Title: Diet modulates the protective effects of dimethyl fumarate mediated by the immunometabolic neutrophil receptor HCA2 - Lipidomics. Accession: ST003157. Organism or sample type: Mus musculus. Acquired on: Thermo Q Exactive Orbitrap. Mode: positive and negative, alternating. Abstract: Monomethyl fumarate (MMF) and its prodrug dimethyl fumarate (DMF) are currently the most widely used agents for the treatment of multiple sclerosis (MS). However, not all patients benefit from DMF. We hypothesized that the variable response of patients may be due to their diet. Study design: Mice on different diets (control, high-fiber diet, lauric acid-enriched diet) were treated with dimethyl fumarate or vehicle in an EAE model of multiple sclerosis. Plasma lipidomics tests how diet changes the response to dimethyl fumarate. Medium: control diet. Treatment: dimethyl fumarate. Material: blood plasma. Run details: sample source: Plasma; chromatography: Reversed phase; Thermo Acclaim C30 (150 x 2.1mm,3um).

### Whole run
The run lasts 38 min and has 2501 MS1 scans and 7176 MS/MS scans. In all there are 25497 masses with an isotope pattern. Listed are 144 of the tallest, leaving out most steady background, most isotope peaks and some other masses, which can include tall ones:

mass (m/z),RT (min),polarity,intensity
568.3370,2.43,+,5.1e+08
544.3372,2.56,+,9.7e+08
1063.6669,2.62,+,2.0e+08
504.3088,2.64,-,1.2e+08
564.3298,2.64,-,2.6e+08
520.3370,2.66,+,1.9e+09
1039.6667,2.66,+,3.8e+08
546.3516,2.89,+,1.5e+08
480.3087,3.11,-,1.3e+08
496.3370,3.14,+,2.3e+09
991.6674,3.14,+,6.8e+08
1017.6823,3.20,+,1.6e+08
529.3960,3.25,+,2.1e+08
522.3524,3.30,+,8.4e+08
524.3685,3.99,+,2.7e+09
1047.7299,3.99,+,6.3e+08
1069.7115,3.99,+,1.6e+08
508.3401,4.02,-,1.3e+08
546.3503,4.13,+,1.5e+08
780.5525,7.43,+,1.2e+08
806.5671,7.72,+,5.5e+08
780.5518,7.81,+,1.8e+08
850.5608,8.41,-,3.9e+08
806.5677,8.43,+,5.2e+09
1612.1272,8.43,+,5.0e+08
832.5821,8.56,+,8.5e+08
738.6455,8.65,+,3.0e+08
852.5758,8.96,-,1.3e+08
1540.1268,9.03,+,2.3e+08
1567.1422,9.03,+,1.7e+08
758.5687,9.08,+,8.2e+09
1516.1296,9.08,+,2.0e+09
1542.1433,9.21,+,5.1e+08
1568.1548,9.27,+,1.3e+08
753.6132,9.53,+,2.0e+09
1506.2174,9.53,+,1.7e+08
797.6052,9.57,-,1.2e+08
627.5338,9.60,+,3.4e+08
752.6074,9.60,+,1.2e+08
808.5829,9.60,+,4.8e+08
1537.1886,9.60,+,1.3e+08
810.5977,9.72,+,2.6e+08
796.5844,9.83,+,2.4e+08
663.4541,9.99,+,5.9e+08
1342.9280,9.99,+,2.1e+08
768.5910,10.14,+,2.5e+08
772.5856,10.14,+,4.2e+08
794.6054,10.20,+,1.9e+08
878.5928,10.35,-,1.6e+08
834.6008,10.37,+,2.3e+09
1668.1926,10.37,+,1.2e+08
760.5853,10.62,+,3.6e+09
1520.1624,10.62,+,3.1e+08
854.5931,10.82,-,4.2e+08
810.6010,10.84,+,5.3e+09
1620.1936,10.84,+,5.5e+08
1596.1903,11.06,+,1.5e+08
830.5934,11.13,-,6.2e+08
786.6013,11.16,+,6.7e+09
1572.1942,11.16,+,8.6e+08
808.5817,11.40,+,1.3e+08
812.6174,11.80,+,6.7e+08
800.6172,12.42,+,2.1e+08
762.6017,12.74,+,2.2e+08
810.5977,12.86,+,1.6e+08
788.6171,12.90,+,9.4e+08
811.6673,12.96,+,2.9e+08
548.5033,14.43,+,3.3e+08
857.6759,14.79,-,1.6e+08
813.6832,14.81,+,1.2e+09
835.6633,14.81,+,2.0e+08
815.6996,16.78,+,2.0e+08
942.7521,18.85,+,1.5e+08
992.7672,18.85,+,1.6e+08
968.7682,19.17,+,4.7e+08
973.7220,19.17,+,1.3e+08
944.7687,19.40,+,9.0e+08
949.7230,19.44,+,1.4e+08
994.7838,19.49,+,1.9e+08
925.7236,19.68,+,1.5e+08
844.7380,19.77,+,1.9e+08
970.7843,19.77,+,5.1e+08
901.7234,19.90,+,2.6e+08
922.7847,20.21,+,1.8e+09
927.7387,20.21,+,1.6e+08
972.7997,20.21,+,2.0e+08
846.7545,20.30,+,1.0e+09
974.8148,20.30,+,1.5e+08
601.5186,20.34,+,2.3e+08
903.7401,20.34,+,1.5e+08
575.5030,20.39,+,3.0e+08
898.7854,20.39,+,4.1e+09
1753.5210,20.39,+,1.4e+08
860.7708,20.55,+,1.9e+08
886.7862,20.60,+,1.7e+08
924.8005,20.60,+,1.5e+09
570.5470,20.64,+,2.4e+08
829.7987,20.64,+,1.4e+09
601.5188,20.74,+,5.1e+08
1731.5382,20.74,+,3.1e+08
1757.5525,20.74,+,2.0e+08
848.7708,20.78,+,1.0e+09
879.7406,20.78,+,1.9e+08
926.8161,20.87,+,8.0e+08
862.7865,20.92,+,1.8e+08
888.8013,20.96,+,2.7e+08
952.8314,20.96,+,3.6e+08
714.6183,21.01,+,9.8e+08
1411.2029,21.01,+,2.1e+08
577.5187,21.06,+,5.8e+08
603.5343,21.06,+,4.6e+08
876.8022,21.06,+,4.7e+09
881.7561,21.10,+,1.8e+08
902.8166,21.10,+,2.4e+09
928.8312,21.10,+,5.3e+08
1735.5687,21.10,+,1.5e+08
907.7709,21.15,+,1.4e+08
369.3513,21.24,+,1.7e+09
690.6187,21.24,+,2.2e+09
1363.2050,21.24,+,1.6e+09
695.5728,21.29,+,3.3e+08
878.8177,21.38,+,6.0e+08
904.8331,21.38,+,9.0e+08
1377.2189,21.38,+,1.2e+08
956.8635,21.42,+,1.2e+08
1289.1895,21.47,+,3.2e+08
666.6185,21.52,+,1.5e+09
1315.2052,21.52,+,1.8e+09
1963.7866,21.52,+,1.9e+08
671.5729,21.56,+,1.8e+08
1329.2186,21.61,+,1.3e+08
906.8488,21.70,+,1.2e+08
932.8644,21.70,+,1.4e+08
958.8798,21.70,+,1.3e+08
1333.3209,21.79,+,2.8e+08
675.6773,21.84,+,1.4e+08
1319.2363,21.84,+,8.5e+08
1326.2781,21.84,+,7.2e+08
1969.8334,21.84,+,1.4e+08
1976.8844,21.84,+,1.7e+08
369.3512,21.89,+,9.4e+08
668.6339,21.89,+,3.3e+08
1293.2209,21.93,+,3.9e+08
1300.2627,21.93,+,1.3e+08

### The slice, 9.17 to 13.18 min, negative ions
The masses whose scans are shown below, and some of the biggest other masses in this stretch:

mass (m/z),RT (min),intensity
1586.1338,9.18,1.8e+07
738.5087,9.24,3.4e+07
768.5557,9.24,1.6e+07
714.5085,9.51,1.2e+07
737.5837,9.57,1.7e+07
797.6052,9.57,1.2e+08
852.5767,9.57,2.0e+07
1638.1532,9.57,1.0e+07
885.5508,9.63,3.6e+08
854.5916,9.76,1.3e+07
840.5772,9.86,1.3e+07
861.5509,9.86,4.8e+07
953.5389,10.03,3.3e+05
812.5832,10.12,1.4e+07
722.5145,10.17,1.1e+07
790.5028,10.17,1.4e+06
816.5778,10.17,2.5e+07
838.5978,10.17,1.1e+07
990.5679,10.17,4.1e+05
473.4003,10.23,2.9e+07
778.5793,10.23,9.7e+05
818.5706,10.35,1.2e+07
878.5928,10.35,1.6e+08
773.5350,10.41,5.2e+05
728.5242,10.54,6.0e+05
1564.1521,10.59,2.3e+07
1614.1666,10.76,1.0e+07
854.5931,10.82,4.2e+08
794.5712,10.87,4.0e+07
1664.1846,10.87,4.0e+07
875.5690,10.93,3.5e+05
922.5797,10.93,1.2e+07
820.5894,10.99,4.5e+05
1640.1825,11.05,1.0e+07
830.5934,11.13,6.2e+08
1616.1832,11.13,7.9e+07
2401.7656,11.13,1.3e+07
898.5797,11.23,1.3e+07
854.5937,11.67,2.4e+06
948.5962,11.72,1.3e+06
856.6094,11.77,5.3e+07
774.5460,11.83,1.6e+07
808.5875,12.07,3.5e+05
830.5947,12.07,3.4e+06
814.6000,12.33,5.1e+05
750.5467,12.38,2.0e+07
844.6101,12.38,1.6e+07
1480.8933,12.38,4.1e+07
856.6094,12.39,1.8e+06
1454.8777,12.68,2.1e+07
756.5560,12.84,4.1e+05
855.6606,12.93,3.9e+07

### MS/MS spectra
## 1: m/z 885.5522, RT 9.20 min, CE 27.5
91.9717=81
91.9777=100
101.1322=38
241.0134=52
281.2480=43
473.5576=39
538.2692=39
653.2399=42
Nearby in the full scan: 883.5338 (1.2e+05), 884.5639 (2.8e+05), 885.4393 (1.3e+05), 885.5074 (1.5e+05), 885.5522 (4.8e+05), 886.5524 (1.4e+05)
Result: Ion formula probably C47H82O13P-. Some main peaks are unassigned, so the spectrum may be mixed.

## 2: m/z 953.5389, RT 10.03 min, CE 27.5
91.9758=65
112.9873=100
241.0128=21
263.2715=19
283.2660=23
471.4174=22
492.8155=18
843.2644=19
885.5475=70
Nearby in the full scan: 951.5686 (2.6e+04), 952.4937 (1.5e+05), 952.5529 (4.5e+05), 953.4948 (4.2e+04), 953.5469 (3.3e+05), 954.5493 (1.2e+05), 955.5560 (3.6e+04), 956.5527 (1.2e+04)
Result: A weak lead: PI 40:7, C49H81O13P, [M+HCOO]-. This scan alone may not settle the call. (p = 0.68).
Peak assignments: 112.9873 C4HO4-; 241.0128 C6H10O8P-; 283.2660 C18H35O2-

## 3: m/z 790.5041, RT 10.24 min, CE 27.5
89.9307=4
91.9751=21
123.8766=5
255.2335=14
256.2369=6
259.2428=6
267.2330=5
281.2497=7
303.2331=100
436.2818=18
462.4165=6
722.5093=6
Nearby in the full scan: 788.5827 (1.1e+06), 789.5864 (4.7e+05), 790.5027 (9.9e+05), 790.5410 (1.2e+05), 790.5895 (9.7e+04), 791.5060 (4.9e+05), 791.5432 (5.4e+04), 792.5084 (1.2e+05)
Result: Probably PE O-36:5, C41H74NO7P, as [M-H+HCOONa]-. Another ion of the same compound would help confirm this. (p = 0.84).
Peak assignments: 255.2335 C16H31O2-; 281.2497 C18H33O2-; 462.4165 C26H56NO5-

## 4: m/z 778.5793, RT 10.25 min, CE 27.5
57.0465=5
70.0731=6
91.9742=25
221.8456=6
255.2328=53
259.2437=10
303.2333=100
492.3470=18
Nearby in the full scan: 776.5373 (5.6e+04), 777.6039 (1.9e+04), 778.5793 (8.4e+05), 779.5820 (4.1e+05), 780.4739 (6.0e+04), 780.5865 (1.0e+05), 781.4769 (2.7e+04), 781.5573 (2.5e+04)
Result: C45H81NO7P-; most likely C45H82NO7P as [M-H]-. No structure assigned. (p = 0.89). Likely class: Glycerophospholipids.
Peak assignments: 255.2328 C16H31O2-; 259.2437 C19H31-; 303.2333 C20H31O2-; 492.3470 C25H51NO6P-

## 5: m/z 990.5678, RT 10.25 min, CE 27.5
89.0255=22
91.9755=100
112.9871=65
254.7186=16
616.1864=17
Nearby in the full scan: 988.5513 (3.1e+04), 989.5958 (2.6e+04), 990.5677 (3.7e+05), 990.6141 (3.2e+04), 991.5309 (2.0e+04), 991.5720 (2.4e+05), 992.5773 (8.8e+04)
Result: Ion formula probably C51H86NNaO14P-. Another ion of the same compound would help confirm this. (p = 0.54).
Peak assignments: 89.0255 C3H5O3-; 616.1864 C26H35NO14P-

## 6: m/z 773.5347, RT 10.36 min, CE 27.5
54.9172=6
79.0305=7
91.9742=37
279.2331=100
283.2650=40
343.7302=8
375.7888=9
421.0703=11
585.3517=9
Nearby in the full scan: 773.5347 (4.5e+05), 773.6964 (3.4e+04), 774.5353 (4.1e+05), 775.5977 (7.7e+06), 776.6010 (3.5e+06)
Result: Ion formula probably C42H78O10P-.
Peak assignments: 279.2331 C18H31O2-; 283.2650 C18H35O2-

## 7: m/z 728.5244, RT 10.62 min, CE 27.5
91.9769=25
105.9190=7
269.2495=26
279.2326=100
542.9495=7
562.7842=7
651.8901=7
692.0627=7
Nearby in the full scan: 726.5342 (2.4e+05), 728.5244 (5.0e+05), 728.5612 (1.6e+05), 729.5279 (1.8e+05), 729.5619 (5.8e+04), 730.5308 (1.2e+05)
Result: Tentative formulas, best first: C47H70NO5-, score 0.28. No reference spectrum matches.

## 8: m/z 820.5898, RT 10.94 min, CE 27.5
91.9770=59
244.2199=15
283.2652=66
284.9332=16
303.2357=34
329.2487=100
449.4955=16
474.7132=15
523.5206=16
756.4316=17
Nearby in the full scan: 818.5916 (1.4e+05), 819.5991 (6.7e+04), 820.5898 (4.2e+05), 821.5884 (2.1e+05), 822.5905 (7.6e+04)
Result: Ion formula probably C47H83NO8P-. Another ion of the same compound would help confirm this. (p = 0.71).
Peak assignments: 283.2652 C18H35O2-; 303.2357 C20H31O2-; 329.2487 C22H33O2-

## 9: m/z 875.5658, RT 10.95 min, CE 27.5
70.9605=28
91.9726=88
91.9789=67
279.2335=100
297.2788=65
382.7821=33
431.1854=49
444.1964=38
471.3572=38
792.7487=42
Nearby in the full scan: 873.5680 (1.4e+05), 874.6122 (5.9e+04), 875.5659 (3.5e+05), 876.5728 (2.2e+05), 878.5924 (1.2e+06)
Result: Ion formula probably C46H84O13P-.

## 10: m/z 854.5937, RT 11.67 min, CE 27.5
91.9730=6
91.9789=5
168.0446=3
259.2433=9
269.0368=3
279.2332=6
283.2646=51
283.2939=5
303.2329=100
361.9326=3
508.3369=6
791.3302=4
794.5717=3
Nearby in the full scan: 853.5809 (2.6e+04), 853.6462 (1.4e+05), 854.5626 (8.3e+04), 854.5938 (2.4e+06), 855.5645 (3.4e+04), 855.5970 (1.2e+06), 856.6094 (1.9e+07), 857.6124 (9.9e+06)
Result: PC 18:0_20:4, C46H84NO8P, [M+HCOO]-; phosphatidylcholine by its class-specific fragments.
Peak assignments: 259.2433 C19H31-; 279.2332 C18H31O2-; 283.2646 C18H35O2-; 303.2329 C20H31O2-

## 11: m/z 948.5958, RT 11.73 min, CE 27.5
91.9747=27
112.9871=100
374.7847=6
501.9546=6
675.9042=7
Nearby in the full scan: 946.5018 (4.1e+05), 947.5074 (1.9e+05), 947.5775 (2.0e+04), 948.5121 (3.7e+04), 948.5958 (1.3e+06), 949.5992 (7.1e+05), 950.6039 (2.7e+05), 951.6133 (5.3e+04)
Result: A weak lead: PS 44:7, C50H84NO10P, [M+CH3COO]-. (p = 0.51).
Peak assignments: 112.9871 C4HO4-

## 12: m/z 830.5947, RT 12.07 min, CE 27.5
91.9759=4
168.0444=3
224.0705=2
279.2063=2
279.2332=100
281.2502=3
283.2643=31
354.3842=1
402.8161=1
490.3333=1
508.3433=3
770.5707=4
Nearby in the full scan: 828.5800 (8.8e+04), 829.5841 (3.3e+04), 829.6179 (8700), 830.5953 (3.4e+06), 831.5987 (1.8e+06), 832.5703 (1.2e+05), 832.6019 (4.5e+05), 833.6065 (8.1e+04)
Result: Level 3: PC 18:0_18:2 | C44H84NO8P | [M+HCOO]-.
Peak assignments: 279.2332 C18H31O2-; 283.2643 C18H35O2-; 770.5707 C43H81NO8P-

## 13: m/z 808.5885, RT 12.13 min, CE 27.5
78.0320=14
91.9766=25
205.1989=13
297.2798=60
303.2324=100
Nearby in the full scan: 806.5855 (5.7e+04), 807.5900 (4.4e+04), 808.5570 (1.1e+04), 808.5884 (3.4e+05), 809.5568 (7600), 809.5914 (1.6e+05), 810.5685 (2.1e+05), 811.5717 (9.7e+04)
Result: C46H83NO8P-; most likely C46H84NO8P as [M-H]-. No structure assigned. (p = 0.83). Likely class: Glycerophospholipids.
Peak assignments: 297.2798 C19H37O2-; 303.2324 C20H31O2-

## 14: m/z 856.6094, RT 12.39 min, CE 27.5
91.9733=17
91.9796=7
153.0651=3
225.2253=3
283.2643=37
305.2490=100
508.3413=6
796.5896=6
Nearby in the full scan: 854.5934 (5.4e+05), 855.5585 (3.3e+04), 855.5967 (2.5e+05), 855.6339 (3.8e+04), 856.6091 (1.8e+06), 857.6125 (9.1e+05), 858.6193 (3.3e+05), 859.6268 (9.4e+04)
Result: Fragments are those of a phosphatidylcholine. Mass fits PC 18:0_20:3, C46H86NO8P, as [M+HCOO]-.
Peak assignments: 283.2643 C18H35O2-; 305.2490 C20H33O2-; 508.3413 C25H51NO7P-; 796.5896 C45H83NO8P-

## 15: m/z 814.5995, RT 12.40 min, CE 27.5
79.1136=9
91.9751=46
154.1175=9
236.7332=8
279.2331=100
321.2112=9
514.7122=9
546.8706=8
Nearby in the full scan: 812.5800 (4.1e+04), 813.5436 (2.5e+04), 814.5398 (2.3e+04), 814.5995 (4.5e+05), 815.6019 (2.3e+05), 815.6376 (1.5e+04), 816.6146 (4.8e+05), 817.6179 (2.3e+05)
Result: A weak lead: PC O-36:3, C44H84NO7P, [M+HCOO]-. (p = 0.55).
Peak assignments: 279.2331 C18H31O2-

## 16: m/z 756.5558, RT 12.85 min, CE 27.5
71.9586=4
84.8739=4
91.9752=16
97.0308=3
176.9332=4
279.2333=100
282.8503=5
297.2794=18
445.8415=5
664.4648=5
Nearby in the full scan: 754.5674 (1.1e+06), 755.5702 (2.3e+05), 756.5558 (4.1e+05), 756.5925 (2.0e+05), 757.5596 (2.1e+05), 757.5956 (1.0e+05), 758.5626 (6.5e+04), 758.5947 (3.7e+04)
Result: C42H79NO8P-; most likely C42H80NO8P as [M-H]-. No structure assigned. (p = 0.92). Likely class: Glycerophospholipids.
Peak assignments: 279.2333 C18H31O2-; 297.2794 C19H37O2-

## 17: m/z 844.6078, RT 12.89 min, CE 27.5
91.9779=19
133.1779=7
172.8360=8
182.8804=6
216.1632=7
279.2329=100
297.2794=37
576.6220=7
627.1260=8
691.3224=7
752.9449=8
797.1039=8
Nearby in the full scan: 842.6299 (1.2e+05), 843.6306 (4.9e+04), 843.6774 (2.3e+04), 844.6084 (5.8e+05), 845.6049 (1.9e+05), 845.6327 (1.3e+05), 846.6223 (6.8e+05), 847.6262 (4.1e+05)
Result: Composition C46H87NO10P-; not identified further. (p = 0.96). Likely class: Glycerophospholipids. This scan alone may not settle the call.
Peak assignments: 279.2329 C18H31O2-; 297.2794 C19H37O2-

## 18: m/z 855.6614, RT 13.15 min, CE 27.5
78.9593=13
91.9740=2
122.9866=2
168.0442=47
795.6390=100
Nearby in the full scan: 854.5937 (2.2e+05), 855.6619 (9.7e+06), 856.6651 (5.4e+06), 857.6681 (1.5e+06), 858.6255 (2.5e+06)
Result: Level 3: SM 42:3;O2 | C47H91N2O6P | [M+HCOO]-. Sum composition; the individual chains are not resolved.
Peak assignments: 78.9593 O3P-; 168.0442 C4H11NO4P-; 795.6390 C46H88N2O6P-

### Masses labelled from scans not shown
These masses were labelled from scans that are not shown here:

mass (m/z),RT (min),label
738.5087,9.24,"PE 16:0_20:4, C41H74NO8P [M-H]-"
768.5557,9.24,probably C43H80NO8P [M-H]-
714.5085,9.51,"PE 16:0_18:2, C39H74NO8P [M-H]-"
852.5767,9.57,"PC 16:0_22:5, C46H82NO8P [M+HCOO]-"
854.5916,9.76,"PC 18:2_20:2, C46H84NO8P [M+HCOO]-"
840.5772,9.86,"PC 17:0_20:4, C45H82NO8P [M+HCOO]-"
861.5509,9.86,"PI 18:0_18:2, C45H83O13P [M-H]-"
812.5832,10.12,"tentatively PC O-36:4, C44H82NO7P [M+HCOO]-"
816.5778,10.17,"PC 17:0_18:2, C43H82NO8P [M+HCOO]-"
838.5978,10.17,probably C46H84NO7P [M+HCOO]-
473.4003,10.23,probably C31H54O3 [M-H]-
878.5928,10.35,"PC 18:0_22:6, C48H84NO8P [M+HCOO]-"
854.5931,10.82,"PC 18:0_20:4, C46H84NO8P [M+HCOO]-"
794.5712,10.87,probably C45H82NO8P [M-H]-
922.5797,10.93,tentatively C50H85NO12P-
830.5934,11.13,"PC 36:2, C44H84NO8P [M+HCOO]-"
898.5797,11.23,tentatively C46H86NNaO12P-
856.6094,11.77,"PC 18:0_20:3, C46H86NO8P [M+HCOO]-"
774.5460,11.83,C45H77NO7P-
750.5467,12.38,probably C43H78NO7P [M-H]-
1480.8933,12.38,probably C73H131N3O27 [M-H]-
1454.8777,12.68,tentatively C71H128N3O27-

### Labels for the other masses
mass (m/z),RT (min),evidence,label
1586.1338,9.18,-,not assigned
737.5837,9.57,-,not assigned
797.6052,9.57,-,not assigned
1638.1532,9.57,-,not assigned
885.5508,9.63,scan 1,tentatively C47H82O13P- (the spectrum may be mixed)
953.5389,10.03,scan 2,"tentatively PI 40:7, C49H81O13P [M+HCOO]-"
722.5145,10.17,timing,probably [M-H]- of the molecule that gives 790.5028 (likely PE O-36:5)
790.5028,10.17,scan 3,"likely PE O-36:5, C41H74NO7P [M-H+HCOONa]-"
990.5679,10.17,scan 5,tentatively C51H86NNaO14P-
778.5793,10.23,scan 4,probably C45H82NO7P [M-H]-
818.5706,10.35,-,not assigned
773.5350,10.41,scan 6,tentatively C42H78O10P-
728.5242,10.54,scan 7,not assigned
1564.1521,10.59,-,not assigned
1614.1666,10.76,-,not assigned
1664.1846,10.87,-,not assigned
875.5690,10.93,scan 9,tentatively C46H84O13P-
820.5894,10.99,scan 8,tentatively C47H83NO8P-
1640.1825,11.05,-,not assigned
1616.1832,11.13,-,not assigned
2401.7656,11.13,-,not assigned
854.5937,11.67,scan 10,"PC 18:0_20:4, C46H84NO8P [M+HCOO]-"
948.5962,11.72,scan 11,"tentatively PS 44:7, C50H84NO10P [M+CH3COO]-"
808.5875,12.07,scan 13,probably C46H84NO8P [M-H]-
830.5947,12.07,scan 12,"PC 18:0_18:2, C44H84NO8P [M+HCOO]-"
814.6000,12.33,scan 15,"tentatively PC O-36:3, C44H84NO7P [M+HCOO]-"
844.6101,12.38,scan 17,probably C46H87NO10P-
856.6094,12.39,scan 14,"PC 18:0_20:3, C46H86NO8P [M+HCOO]-"
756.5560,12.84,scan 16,probably C42H80NO8P [M-H]-
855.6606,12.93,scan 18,"SM 42:3;O2, C47H91N2O6P [M+HCOO]-"

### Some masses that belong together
- At 10.17 min, 2 masses probably come from one molecule, likely PE O-36:5 (C41H74NO7P): 790.5028 [M-H+HCOONa]- and 722.5145 [M-H]-.